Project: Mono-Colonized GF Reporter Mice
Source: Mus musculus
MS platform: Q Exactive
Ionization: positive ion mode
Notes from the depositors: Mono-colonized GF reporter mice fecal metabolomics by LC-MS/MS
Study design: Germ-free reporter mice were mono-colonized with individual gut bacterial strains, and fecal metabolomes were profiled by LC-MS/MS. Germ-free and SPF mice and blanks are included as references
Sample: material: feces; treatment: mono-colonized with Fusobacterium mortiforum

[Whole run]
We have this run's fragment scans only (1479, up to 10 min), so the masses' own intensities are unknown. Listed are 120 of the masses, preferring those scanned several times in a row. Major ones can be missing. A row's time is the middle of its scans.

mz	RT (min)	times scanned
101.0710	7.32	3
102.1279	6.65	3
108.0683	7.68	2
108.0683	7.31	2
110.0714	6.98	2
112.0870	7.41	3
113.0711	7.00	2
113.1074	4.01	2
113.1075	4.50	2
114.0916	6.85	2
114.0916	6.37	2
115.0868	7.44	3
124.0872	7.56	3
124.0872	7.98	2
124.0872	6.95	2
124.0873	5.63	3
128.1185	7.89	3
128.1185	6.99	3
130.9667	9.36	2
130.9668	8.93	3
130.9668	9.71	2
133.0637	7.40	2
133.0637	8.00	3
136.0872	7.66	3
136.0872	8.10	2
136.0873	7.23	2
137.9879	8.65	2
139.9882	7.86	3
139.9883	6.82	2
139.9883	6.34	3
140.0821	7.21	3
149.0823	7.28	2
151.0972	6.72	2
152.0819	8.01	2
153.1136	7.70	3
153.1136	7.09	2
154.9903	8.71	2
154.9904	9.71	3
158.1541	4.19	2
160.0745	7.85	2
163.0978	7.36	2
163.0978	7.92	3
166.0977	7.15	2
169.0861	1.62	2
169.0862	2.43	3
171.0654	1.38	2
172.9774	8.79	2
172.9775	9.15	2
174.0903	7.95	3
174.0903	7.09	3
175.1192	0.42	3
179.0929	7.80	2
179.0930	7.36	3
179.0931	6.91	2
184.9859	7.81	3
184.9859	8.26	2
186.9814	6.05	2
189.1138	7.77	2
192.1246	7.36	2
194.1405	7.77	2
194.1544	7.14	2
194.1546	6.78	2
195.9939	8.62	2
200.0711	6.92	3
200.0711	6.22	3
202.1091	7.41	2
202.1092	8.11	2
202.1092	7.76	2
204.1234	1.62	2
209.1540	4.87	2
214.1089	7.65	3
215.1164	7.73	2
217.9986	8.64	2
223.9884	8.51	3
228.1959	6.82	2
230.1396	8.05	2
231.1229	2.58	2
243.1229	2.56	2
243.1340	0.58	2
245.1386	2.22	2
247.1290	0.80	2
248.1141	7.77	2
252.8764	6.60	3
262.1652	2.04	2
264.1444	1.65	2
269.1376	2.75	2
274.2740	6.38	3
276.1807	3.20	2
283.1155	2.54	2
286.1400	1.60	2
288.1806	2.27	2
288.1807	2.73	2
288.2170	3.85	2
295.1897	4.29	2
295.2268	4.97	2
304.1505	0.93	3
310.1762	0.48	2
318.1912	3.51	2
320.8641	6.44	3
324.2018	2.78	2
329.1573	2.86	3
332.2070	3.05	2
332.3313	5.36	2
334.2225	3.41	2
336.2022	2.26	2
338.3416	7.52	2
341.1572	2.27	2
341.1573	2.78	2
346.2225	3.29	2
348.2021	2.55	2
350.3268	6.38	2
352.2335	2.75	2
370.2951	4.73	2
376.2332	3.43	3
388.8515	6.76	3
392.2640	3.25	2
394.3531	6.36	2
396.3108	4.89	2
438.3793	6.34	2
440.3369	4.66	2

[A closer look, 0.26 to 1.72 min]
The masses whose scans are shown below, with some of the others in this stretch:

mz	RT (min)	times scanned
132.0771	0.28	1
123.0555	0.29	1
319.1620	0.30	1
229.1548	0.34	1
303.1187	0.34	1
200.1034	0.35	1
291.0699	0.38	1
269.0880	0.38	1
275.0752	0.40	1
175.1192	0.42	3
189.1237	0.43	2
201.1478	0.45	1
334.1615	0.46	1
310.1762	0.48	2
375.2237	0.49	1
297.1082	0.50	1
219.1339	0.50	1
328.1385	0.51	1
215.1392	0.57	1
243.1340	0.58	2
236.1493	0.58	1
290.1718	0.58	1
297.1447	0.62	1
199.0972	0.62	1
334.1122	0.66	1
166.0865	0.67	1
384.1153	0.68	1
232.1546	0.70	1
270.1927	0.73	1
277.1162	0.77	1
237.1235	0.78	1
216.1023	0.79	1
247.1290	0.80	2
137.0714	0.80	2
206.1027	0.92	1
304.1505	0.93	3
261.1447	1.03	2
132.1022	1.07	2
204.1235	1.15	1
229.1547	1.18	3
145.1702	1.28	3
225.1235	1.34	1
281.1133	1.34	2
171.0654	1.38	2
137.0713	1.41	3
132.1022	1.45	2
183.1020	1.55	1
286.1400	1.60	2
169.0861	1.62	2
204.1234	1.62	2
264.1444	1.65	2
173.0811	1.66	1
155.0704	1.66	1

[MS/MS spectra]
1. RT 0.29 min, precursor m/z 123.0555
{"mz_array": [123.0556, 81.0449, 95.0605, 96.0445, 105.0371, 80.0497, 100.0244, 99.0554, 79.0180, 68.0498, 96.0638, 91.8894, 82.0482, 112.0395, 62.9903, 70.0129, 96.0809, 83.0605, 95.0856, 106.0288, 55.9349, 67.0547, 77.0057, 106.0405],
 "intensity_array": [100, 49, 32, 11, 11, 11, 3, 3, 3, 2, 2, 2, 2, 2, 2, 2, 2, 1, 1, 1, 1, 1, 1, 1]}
Likely formula C6H6N2O ([M+H]+, ion C6H7N2O+). Confidence 0.92.
Peak formulas, by exact mass: 68.0498 = C4H6N+ (loss of C2HNO) | 79.0180 = C5H3O+ (loss of CH4N2) | 80.0497 = C5H6N+ (loss of HNCO) | 81.0449 = C4H5N2+ (loss of C2H2O) | 95.0605 = C5H7N2+ (loss of CO) | 96.0445 = C5H6NO+ (loss of HCN) | 123.0556 = C6H7N2O+ (precursor)
Ranked candidates for C6H6N2O [M+H]+: 2-Acetylpyrazine, CC(=O)c1cnccn1: 18% | not listed: 82%

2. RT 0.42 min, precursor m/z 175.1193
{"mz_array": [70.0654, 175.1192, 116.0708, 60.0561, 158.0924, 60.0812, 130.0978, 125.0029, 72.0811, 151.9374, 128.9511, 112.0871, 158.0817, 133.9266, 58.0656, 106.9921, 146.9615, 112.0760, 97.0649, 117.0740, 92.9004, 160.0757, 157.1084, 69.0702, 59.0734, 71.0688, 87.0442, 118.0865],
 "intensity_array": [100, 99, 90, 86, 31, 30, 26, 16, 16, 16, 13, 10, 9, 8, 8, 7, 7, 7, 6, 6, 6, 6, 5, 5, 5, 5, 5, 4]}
Formula C6H14N4O2, ion [M+H]+. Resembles Arginine (N=C(N)NCCCC(N)C(=O)O) but not peak for peak; possibly an isomer.
Peak formulas, by exact mass: 70.0654 = C4H8N+ | 72.0811 = C4H10N+ | 112.0871 = C5H10N3+ (loss of CH5NO2) | 116.0708 = C5H10NO2+ (loss of CH5N3) | 130.0978 = C5H12N3O+ (loss of CH3NO) | 157.1084 = C6H13N4O+ (loss of H2O) | 158.0924 = C6H12N3O2+ (loss of NH3) | 175.1192 = C6H15N4O2+ (precursor)

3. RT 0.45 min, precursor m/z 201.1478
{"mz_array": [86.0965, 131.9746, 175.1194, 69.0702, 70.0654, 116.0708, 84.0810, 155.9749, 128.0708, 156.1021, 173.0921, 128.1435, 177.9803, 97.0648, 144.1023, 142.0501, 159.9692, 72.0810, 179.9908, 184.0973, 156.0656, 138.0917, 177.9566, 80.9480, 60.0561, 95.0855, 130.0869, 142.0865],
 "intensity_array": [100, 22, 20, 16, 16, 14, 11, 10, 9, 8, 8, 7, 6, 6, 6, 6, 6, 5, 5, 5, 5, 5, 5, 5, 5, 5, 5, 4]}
Low-mass fragments fit 156.1021 C8H14NO2+, 144.1023 C7H14NO2+, 128.1435 C8H18N+, 128.0708 C6H10NO2+, 97.0648 C6H9O+, 69.0702 C5H9+. No confident formula. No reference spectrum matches.

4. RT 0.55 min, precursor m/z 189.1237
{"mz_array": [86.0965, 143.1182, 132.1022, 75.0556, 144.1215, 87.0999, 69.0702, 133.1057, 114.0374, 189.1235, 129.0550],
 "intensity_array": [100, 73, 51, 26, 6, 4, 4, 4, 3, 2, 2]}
Likely formula C8H16N2O3 ([M+H]+, ion C8H17N2O3+). Confidence 0.97. Class: Carboxylic acids and derivatives.
Peak formulas, by exact mass: 69.0702 = C5H9+ | 75.0556 = C2H7N2O+ | 86.0965 = C5H12N+ | 132.1022 = C6H14NO2+ (loss of C2H3NO) | 143.1182 = C7H15N2O+ (loss of CH2O2) | 189.1235 = C8H17N2O3+ (precursor)
Ranked candidates for C8H16N2O3 [M+H]+: Gly-Ile, CCC(C)C(NC(=O)CN)C(=O)O: 8% | Gly-Leu, CC(C)CC(NC(=O)CN)C(=O)O: 8% | not listed: 84%

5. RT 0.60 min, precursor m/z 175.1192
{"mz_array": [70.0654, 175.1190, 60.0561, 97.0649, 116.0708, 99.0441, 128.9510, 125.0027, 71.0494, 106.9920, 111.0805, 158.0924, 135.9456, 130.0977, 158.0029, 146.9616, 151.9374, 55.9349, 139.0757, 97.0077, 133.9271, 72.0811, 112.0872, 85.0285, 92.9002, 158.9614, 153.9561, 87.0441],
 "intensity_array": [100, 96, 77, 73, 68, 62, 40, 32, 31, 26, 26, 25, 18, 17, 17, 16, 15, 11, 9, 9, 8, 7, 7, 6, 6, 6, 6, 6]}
Likely formula C6H14N4O2 ([M+H]+, ion C6H15N4O2+). Confidence 0.99.
Peak formulas, by exact mass: 70.0654 = C4H8N+ | 71.0494 = C4H7O+ | 72.0811 = C4H10N+ | 85.0285 = C4H5O2+ (loss of C2H10N4) | 87.0441 = C4H7O2+ (loss of C2H8N4) | 112.0872 = C5H10N3+ (loss of CH5NO2) | 116.0708 = C5H10NO2+ (loss of CH5N3) | 130.0977 = C5H12N3O+ (loss of CH3NO) | 158.0924 = C6H12N3O2+ (loss of NH3) | 175.1190 = C6H15N4O2+ (precursor)
Ranked candidates for C6H14N4O2 [M+H]+: Arginine, NC(N)=NCCCC(N)C(=O)O: 19% | not listed: 81%

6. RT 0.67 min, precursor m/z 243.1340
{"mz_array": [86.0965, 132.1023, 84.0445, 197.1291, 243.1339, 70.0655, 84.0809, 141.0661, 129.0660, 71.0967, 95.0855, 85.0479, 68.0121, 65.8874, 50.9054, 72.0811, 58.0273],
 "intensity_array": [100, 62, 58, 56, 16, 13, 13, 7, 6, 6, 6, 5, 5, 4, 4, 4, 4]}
The ion is C11H19N2O4+. Confidence 1.00. Class: Carboxylic acids and derivatives.
Peak formulas, by exact mass: 70.0655 = C4H8N+ | 72.0811 = C4H10N+ | 84.0445 = C4H6NO+ | 84.0809 = C5H10N+ | 86.0965 = C5H12N+ | 95.0855 = C7H11+ | 129.0660 = C5H9N2O2+ | 132.1023 = C6H14NO2+ | 141.0661 = C6H9N2O2+ | 197.1291 = C10H17N2O2+ (loss of CH2O2) | 243.1339 = C11H19N2O4+ (precursor)

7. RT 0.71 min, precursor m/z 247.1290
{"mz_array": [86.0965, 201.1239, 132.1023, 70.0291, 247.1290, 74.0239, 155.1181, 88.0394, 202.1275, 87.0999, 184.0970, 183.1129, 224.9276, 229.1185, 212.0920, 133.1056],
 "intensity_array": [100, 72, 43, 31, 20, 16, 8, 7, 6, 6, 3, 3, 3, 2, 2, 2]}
Likely formula C10H18N2O5 ([M+H]+, ion C10H19N2O5+). Confidence 0.99.
Peak formulas, by exact mass: 70.0291 = C3H4NO+ | 74.0239 = C2H4NO2+ | 86.0965 = C5H12N+ | 88.0394 = C3H6NO2+ | 132.1023 = C6H14NO2+ | 155.1181 = C8H15N2O+ (loss of C2H4O4) | 201.1239 = C9H17N2O3+ (loss of CH2O2) | 247.1290 = C10H19N2O5+ (precursor)
Ranked candidates for C10H18N2O5 [M+H]+: beta-Aspartylleucine, CC(C)CC(NC(=O)CC(N)C(=O)O)C(=O)O: 43% | Asp-Ile, CCC(C)C(NC(=O)C(N)CC(=O)O)C(=O)O: 3% | not listed: 54%

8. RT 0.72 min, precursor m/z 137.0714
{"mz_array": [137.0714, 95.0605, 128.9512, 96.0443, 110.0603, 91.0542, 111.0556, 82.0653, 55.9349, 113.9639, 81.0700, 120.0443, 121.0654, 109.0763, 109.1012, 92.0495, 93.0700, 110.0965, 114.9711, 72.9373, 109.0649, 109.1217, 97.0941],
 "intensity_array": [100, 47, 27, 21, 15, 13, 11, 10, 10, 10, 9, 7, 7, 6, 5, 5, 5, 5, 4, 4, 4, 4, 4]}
The ion is C7H9N2O+. Confidence 0.91.
Peak formulas, by exact mass: 81.0700 = C6H9+ (loss of CN2O) | 82.0653 = C5H8N+ (loss of C2HNO) | 92.0495 = C6H6N+ (loss of CH3NO) | 95.0605 = C5H7N2+ (loss of C2H2O) | 96.0443 = C5H6NO+ (loss of C2H3N) | 109.0763 = C6H9N2+ (loss of CO) | 110.0603 = C6H8NO+ (loss of HCN) | 111.0556 = C5H7N2O+ (loss of C2H2) | 120.0443 = C7H6NO+ (loss of NH3) | 137.0714 = C7H9N2O+ (precursor)

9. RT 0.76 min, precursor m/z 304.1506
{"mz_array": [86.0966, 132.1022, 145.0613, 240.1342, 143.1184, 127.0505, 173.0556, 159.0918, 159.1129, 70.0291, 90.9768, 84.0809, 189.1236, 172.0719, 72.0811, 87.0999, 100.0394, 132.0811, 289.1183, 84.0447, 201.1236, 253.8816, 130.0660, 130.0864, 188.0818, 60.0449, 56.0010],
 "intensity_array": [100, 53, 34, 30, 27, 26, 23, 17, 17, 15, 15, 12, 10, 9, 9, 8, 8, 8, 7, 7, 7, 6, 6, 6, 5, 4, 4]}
Likely formula C12H21N3O6 ([M+H]+, ion C12H22N3O6+). Confidence 0.99.
Peak formulas, by exact mass: 60.0449 = C2H6NO+ | 70.0291 = C3H4NO+ | 72.0811 = C4H10N+ | 84.0447 = C4H6NO+ | 84.0809 = C5H10N+ | 86.0966 = C5H12N+ | 100.0394 = C4H6NO2+ | 127.0505 = C5H7N2O2+ | 130.0660 = C9H8N+ | 130.0864 = C6H12NO2+ | 132.0811 = C9H10N+ | 132.1022 = C6H14NO2+ | 143.1184 = C7H15N2O+ | 145.0613 = C5H9N2O3+ | 159.0918 = C10H11N2+ | 159.1129 = C7H15N2O2+ | 172.0719 = C6H10N3O3+ | 173.0556 = C6H9N2O4+ | 188.0818 = C10H10N3O+ | 189.1236 = C8H17N2O3+ | 201.1236 = C9H17N2O3+ | 240.1342 = C11H18N3O3+ (loss of CH2O2 + H2O)
Ranked candidates for C12H21N3O6 [M+H]+: Asp-Gly-Ile, CCC(C)C(NC(=O)CNC(=O)C(N)CC(=O)O)C(=O)O: 12% | Asp-Gly-Leu, CC(C)CC(NC(=O)CNC(=O)C(N)CC(=O)O)C(=O)O: 5% | Gly-Asp-Ile, CCC(C)C(NC(=O)C(CC(=O)O)NC(=O)CN)C(=O)O: 3% | not listed: 80%

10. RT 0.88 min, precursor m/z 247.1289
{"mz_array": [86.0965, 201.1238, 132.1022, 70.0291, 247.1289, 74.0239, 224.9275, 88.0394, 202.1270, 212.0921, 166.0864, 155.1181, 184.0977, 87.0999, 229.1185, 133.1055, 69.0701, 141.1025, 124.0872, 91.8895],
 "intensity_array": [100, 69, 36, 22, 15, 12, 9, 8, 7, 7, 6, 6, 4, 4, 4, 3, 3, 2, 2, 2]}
Likely formula C10H18N2O5 ([M+H]+, ion C10H19N2O5+). Confidence 0.98.
Peak formulas, by exact mass: 70.0291 = C3H4NO+ | 74.0239 = C2H4NO2+ | 86.0965 = C5H12N+ | 88.0394 = C3H6NO2+ | 132.1022 = C6H14NO2+ | 155.1181 = C8H15N2O+ (loss of C2H4O4) | 166.0864 = C9H12NO2+ | 184.0977 = C9H14NO3+ (loss of CH5NO2) | 201.1238 = C9H17N2O3+ (loss of CH2O2) | 212.0921 = C10H14NO4+ (loss of H2O + NH3) | 247.1289 = C10H19N2O5+ (precursor)
Ranked candidates for C10H18N2O5 [M+H]+: beta-Aspartylleucine, CC(C)CC(NC(=O)CC(N)C(=O)O)C(=O)O: 43% | Asp-Ile, CCC(C)C(NC(=O)C(N)CC(=O)O)C(=O)O: 3% | not listed: 54%

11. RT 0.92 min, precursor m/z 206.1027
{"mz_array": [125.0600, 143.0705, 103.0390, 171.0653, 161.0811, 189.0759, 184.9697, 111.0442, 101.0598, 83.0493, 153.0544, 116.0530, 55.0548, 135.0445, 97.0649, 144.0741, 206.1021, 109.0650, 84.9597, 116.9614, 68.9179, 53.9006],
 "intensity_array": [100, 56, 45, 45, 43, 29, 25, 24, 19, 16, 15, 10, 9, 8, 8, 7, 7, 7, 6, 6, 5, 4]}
Likely formula C8H12O5 ([M+NH4]+, ion C8H16NO5+). Confidence 0.97.
Peak formulas, by exact mass: 55.0548 = C4H7+ | 83.0493 = C5H7O+ | 97.0649 = C6H9O+ | 101.0598 = C5H9O2+ | 103.0390 = C4H7O3+ | 109.0650 = C7H9O+ | 111.0442 = C6H7O2+ | 125.0600 = C7H9O2+ | 135.0445 = C8H7O2+ | 143.0705 = C7H11O3+ (loss of CH5NO2) | 153.0544 = C8H9O3+ (loss of 2 H2O + NH3) | 161.0811 = C7H13O4+ (loss of CH3NO) | 171.0653 = C8H11O4+ (loss of H2O + NH3) | 189.0759 = C8H13O5+ (loss of NH3) | 206.1021 = C8H16NO5+ (precursor)

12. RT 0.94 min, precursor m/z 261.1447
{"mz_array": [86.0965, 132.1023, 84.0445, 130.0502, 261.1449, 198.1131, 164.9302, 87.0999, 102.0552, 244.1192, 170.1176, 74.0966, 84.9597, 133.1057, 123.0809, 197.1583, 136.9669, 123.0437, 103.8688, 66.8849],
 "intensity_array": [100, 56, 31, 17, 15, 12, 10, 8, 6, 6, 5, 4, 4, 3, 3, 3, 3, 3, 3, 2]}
Neutral formula C11H20N2O5 ([M+H]+); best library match gamma-Glutamylleucine, SMILES CC(C)CC(N=C(O)CCC(N)C(=O)O)C(=O)O. Isomers are not excluded. Compound class: Organic acids and derivatives / Carboxylic acids and derivatives.
Peak formulas, by exact mass: 84.0445 = C4H6NO+ | 86.0965 = C5H12N+ | 102.0552 = C4H8NO2+ | 130.0502 = C5H8NO3+ | 132.1023 = C6H14NO2+ | 170.1176 = C9H16NO2+ (loss of C2H5NO3) | 198.1131 = C10H16NO3+ (loss of CH5NO2) | 244.1192 = C11H18NO5+ (loss of NH3) | 261.1449 = C11H21N2O5+ (precursor)

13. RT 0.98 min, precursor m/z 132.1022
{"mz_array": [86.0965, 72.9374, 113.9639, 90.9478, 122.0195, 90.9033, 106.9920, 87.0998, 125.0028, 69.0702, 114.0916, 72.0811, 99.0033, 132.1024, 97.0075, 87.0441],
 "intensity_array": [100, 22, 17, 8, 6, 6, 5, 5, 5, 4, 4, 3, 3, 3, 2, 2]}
Likely formula C6H13NO2 ([M+H]+, ion C6H14NO2+). Confidence 0.99. Class: Carboxylic acids and derivatives.
Peak formulas, by exact mass: 86.0965 = C5H12N+ (loss of CH2O2) | 132.1024 = C6H14NO2+ (precursor)
Ranked candidates for C6H13NO2 [M+H]+: Leucine, CC(C)CC(N)C(=O)O: 29% | Isoleucine, CCC(C)C(N)C(=O)O: 12% | Norleucine, CCCCC(N)C(=O)O: 5% | not listed: 54%

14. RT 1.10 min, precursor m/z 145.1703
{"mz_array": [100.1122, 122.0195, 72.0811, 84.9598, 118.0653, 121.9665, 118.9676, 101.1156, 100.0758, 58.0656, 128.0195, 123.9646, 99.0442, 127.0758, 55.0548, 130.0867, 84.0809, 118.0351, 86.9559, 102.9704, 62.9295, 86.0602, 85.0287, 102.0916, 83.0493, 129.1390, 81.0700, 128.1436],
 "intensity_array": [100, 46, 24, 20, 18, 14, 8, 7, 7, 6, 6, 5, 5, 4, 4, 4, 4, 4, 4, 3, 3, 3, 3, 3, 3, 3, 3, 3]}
Likely formula C8H20N2 ([M+H]+, ion C8H21N2+). Confidence 0.92. Class: Organonitrogen compounds.
Peak formulas, by exact mass: 55.0548 = C4H7+ | 58.0656 = C3H8N+ (loss of C5H13N) | 72.0811 = C4H10N+ (loss of C4H11N) | 100.1122 = C6H14N+ (loss of C2H7N)

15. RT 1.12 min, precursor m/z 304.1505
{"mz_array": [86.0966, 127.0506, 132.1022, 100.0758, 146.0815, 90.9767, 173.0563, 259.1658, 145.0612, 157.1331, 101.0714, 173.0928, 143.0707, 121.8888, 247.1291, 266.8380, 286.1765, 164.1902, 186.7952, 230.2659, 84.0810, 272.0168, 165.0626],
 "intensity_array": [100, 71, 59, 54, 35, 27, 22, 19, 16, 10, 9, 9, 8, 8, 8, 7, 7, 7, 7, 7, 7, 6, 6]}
Likely formula C12H21N3O6 ([M+H]+, ion C12H22N3O6+). Confidence 0.97.
Peak formulas, by exact mass: 84.0810 = C5H10N+ | 86.0966 = C5H12N+ | 100.0758 = C5H10NO+ | 101.0714 = C4H9N2O+ | 127.0506 = C5H7N2O2+ | 132.1022 = C6H14NO2+ | 143.0707 = C7H11O3+ | 145.0612 = C5H9N2O3+ | 146.0815 = C6H12NO3+ | 157.1331 = C8H17N2O+ | 173.0563 = C6H9N2O4+ | 173.0928 = C7H13N2O3+ | 247.1291 = C10H19N2O5+ (loss of C2H3NO)
Ranked candidates for C12H21N3O6 [M+H]+: Gly-Asp-Ile, CCC(C)C(NC(=O)C(CC(=O)O)NC(=O)CN)C(=O)O: 8% | Gly-Asp-Leu, CC(C)CC(NC(=O)C(CC(=O)O)NC(=O)CN)C(=O)O: 6% | not listed: 86%

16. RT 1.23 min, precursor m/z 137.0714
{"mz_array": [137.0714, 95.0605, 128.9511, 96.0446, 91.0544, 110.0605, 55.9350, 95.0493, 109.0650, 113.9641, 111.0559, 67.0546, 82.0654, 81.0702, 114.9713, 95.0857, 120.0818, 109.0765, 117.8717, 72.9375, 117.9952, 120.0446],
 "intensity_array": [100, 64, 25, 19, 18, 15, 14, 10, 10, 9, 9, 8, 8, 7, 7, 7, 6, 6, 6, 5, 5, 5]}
The ion is C7H9N2O+. Confidence 0.91.
Peak formulas, by exact mass: 67.0546 = C5H7+ (loss of C2H2N2O) | 81.0702 = C6H9+ (loss of CN2O) | 82.0654 = C5H8N+ (loss of C2HNO) | 95.0493 = C6H7O+ (loss of CH2N2) | 95.0605 = C5H7N2+ (loss of C2H2O) | 96.0446 = C5H6NO+ (loss of C2H3N) | 109.0765 = C6H9N2+ (loss of CO) | 110.0605 = C6H8NO+ (loss of HCN) | 111.0559 = C5H7N2O+ (loss of C2H2) | 120.0446 = C7H6NO+ (loss of NH3) | 137.0714 = C7H9N2O+ (precursor)

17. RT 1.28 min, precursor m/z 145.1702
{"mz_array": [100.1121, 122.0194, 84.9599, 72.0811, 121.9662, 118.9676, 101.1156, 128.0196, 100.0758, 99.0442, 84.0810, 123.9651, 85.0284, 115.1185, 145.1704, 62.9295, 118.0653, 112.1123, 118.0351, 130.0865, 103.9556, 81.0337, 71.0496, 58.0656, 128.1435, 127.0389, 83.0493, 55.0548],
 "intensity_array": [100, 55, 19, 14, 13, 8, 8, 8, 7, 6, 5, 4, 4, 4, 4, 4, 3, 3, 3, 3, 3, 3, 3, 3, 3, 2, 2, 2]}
Likely formula C8H20N2 ([M+H]+, ion C8H21N2+). Confidence 0.92.
Peak formulas, by exact mass: 72.0811 = C4H10N+ (loss of C4H11N) | 100.1121 = C6H14N+ (loss of C2H7N) | 145.1704 = C8H21N2+ (precursor)

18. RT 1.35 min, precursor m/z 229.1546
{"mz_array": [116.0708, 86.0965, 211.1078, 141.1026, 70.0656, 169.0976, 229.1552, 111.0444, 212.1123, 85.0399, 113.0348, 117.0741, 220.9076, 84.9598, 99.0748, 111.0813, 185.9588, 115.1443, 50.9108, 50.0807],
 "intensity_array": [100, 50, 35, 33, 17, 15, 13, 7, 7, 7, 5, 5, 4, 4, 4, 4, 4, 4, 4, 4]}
Likely formula C11H20N2O3 ([M+H]+, ion C11H21N2O3+). Confidence 0.94.
Peak formulas, by exact mass: 70.0656 = C4H8N+ | 85.0399 = C3H5N2O+ | 86.0965 = C5H12N+ | 111.0444 = C6H7O2+ | 111.0813 = C7H11O+ | 113.0348 = C4H5N2O2+ | 116.0708 = C5H10NO2+ | 141.1026 = C7H13N2O+ (loss of C4H8O2) | 169.0976 = C8H13N2O2+ (loss of C3H8O) | 229.1552 = C11H21N2O3+ (precursor)

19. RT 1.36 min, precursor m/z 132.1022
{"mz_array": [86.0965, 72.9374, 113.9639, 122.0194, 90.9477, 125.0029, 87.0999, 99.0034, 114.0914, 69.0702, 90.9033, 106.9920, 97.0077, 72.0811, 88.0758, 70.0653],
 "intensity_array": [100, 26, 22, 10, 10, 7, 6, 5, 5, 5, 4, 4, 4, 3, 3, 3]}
Likely formula C6H13NO2 ([M+H]+, ion C6H14NO2+). Confidence 0.99. Class: Carboxylic acids and derivatives.
Peak formulas, by exact mass: 69.0702 = C5H9+ (loss of CH5NO2) | 86.0965 = C5H12N+ (loss of CH2O2) | 114.0914 = C6H12NO+ (loss of H2O)
Ranked candidates for C6H13NO2 [M+H]+: Leucine, CC(C)CC(N)C(=O)O: 29% | Isoleucine, CCC(C)C(N)C(=O)O: 12% | Norleucine, CCCCC(N)C(=O)O: 5% | not listed: 54%

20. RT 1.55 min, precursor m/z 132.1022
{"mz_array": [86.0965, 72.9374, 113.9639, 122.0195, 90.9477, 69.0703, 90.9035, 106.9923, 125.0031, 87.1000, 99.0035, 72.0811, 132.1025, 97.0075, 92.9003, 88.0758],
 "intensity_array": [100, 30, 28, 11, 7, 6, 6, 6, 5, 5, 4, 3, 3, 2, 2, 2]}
Likely formula C6H13NO2 ([M+H]+, ion C6H14NO2+). Confidence 0.99. Class: Carboxylic acids and derivatives.
Peak formulas, by exact mass: 69.0703 = C5H9+ (loss of CH5NO2) | 86.0965 = C5H12N+ (loss of CH2O2) | 132.1025 = C6H14NO2+ (precursor)
Ranked candidates for C6H13NO2 [M+H]+: Leucine, CC(C)CC(N)C(=O)O: 29% | Isoleucine, CCC(C)C(N)C(=O)O: 12% | Norleucine, CCCCC(N)C(=O)O: 5% | not listed: 54%

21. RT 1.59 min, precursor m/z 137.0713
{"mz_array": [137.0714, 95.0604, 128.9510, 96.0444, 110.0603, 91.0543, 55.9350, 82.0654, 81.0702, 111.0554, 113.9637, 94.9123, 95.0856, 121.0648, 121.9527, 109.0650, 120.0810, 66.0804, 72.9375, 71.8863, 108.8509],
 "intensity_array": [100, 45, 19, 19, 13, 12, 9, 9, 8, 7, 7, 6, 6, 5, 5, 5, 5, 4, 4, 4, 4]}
The ion is C7H9N2O+. Confidence 0.91.
Peak formulas, by exact mass: 81.0702 = C6H9+ (loss of CN2O) | 82.0654 = C5H8N+ (loss of C2HNO) | 95.0604 = C5H7N2+ (loss of C2H2O) | 96.0444 = C5H6NO+ (loss of C2H3N) | 110.0603 = C6H8NO+ (loss of HCN) | 111.0554 = C5H7N2O+ (loss of C2H2) | 137.0714 = C7H9N2O+ (precursor)

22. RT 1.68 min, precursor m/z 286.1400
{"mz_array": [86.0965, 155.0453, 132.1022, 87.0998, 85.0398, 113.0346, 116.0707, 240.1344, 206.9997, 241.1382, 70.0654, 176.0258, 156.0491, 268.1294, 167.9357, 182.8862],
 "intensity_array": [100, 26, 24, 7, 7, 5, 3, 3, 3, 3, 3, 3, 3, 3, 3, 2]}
Likely formula C12H19N3O5 ([M+H]+, ion C12H20N3O5+). Confidence 0.93. Class: Carboxylic acids and derivatives.
Peak formulas, by exact mass: 85.0398 = C3H5N2O+ | 86.0965 = C5H12N+ | 113.0346 = C4H5N2O2+ | 132.1022 = C6H14NO2+ | 155.0453 = C6H7N2O3+
Ranked candidates for C12H19N3O5 [M+H]+: CC(C)CC(NC(=O)CCC1NC(=O)NC1=O)C(=O)O: 26% | not listed: 74%

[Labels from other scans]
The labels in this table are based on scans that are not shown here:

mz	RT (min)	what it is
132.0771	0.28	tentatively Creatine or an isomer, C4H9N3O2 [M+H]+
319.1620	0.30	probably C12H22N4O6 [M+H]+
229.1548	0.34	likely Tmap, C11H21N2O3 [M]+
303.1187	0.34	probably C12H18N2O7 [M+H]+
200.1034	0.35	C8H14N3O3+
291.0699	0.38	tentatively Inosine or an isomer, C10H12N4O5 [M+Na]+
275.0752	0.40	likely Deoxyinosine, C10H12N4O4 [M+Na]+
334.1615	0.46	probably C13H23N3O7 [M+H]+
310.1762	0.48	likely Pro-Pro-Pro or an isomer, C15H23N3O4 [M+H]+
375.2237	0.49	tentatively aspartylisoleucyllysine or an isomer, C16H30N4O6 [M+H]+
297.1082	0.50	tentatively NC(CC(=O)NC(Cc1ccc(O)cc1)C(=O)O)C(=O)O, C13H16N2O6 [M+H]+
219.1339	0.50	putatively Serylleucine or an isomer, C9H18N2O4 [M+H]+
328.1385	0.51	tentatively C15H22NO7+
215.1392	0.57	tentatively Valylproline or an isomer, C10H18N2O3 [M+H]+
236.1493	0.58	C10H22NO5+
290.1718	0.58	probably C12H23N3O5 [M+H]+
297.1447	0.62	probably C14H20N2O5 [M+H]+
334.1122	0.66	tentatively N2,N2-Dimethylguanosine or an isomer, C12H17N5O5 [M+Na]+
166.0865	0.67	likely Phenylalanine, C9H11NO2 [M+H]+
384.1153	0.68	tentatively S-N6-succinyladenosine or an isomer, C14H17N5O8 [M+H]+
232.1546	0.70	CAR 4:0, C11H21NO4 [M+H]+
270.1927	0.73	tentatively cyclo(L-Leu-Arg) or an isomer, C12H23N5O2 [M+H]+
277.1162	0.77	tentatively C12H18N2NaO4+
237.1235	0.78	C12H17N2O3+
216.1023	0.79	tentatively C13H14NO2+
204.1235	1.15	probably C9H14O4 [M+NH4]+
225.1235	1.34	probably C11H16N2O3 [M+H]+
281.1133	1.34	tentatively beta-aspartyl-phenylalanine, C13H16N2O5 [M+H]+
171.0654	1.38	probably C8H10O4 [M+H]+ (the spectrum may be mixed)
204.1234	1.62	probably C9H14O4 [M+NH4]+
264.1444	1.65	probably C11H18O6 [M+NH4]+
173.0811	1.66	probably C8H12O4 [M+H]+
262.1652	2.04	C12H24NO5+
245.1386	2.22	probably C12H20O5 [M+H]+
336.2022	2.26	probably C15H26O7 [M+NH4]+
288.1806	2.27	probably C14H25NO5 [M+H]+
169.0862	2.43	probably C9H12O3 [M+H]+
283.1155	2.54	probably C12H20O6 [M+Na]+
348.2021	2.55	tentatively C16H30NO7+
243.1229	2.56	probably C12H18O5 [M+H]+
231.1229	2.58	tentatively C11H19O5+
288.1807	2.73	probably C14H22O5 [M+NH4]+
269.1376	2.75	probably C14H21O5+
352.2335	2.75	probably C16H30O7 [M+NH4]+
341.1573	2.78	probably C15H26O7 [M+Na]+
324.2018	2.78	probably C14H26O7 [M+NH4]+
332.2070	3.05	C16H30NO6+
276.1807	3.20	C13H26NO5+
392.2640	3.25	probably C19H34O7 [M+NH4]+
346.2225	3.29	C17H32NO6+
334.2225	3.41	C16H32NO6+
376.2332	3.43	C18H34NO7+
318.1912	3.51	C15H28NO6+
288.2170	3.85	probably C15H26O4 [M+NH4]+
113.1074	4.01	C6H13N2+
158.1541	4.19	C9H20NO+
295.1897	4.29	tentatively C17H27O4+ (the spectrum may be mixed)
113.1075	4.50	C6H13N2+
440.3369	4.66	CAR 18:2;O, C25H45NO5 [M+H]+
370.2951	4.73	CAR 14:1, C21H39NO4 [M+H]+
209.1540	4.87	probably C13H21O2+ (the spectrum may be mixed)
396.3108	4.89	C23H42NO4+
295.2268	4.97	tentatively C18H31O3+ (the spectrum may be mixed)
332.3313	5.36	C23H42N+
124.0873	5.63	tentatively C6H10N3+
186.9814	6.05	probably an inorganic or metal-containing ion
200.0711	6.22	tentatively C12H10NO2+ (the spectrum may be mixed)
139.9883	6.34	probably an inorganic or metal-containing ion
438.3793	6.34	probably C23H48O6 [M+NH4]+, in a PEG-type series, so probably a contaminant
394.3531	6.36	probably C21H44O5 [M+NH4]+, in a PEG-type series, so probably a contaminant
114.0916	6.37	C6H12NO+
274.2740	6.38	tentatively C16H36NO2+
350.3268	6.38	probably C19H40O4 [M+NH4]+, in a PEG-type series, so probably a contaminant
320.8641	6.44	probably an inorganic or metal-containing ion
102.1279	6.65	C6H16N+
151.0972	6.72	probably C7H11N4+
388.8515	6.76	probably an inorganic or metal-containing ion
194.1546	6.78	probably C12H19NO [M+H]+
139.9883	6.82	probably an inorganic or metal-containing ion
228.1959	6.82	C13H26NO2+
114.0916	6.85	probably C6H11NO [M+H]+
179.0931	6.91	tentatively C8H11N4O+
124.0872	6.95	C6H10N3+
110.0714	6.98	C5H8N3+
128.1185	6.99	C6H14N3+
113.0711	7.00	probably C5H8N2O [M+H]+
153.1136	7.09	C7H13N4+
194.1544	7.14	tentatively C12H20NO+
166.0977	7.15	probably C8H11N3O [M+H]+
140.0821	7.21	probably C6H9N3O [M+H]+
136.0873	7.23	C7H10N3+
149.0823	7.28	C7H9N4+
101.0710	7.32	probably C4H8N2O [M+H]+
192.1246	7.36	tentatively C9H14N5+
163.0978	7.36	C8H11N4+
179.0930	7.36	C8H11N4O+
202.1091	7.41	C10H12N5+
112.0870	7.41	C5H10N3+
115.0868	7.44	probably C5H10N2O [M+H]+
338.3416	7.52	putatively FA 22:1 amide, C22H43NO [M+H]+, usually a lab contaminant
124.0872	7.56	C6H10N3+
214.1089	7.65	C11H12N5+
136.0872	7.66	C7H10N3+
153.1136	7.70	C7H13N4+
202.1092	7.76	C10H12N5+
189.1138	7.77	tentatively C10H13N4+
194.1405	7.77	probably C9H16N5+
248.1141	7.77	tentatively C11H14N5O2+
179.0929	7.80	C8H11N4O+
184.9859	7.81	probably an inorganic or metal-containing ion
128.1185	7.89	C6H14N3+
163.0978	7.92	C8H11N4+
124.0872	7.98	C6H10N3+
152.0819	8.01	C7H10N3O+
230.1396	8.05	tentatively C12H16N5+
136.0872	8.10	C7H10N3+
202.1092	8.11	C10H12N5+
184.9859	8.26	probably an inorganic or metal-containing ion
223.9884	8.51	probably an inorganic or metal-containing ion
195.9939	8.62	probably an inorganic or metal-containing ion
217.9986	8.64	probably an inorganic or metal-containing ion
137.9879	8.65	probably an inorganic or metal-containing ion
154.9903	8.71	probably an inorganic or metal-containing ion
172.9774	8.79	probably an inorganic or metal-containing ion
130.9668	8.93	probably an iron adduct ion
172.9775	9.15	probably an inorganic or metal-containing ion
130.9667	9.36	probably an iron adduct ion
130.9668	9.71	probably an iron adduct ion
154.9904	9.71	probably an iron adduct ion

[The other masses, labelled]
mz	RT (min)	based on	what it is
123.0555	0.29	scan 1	probably C6H6N2O [M+H]+
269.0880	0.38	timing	probably [M+H]+ of the molecule that gives 291.0699 (tentatively Inosine or an isomer)
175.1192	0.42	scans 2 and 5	tentatively Arginine or an isomer, C6H14N4O2 [M+H]+
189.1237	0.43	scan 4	probably C8H16N2O3 [M+H]+
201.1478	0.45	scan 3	unknown
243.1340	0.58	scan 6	C11H19N2O4+
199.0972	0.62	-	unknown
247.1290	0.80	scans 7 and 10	probably C10H18N2O5 [M+H]+
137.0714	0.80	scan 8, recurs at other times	C7H9N2O+ (perhaps background, or a peak's tail)
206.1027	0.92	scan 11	probably C8H12O5 [M+NH4]+
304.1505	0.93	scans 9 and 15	probably C12H21N3O6 [M+H]+
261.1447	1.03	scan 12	putatively gamma-Glutamylleucine or an isomer, C11H20N2O5 [M+H]+
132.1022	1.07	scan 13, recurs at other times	probably C6H13NO2 [M+H]+ (perhaps background, or a peak's tail)
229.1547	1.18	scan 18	probably C11H20N2O3 [M+H]+
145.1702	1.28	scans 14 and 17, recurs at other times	probably C8H20N2 [M+H]+ (perhaps background, or a peak's tail)
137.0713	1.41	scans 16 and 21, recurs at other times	C7H9N2O+ (perhaps background, or a peak's tail)
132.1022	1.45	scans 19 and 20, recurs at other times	probably C6H13NO2 [M+H]+ (perhaps background, or a peak's tail)
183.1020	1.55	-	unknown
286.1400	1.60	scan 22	probably C12H19N3O5 [M+H]+
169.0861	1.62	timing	probably [M+H-H2O]+ of the molecule that gives 204.1234 (C9H14O4)
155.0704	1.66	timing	probably [M+H-H2O]+ of the molecule that gives 173.0811 (C8H12O4)
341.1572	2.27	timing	probably [M+Na]+ of the molecule that gives 336.2022 (C15H26O7)
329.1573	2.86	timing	probably [M+Na]+ of the molecule that gives 324.2018 (C14H26O7)
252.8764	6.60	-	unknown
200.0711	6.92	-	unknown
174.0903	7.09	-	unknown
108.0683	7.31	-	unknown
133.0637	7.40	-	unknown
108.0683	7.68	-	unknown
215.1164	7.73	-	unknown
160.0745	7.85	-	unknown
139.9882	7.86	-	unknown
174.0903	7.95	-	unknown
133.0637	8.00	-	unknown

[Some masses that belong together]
- At 0.38 min, 2 masses probably come from one molecule, tentatively Inosine or an isomer (C10H12N4O5): 291.0699 [M+Na]+ and 269.0880 [M+H]+.
- At 1.62 min, 2 masses probably come from one molecule, C9H14O4: 204.1234 [M+NH4]+ and 169.0861 [M+H-H2O]+.
- At 1.66 min, 2 masses probably come from one molecule, C8H12O4: 173.0811 [M+H]+ and 155.0704 [M+H-H2O]+.
- At 2.26 min, 2 masses probably come from one molecule, C15H26O7: 336.2022 [M+NH4]+ and 341.1572 [M+Na]+.
- At 2.78 min, 2 masses probably come from one molecule, C14H26O7: 324.2018 [M+NH4]+ and 329.1573 [M+Na]+.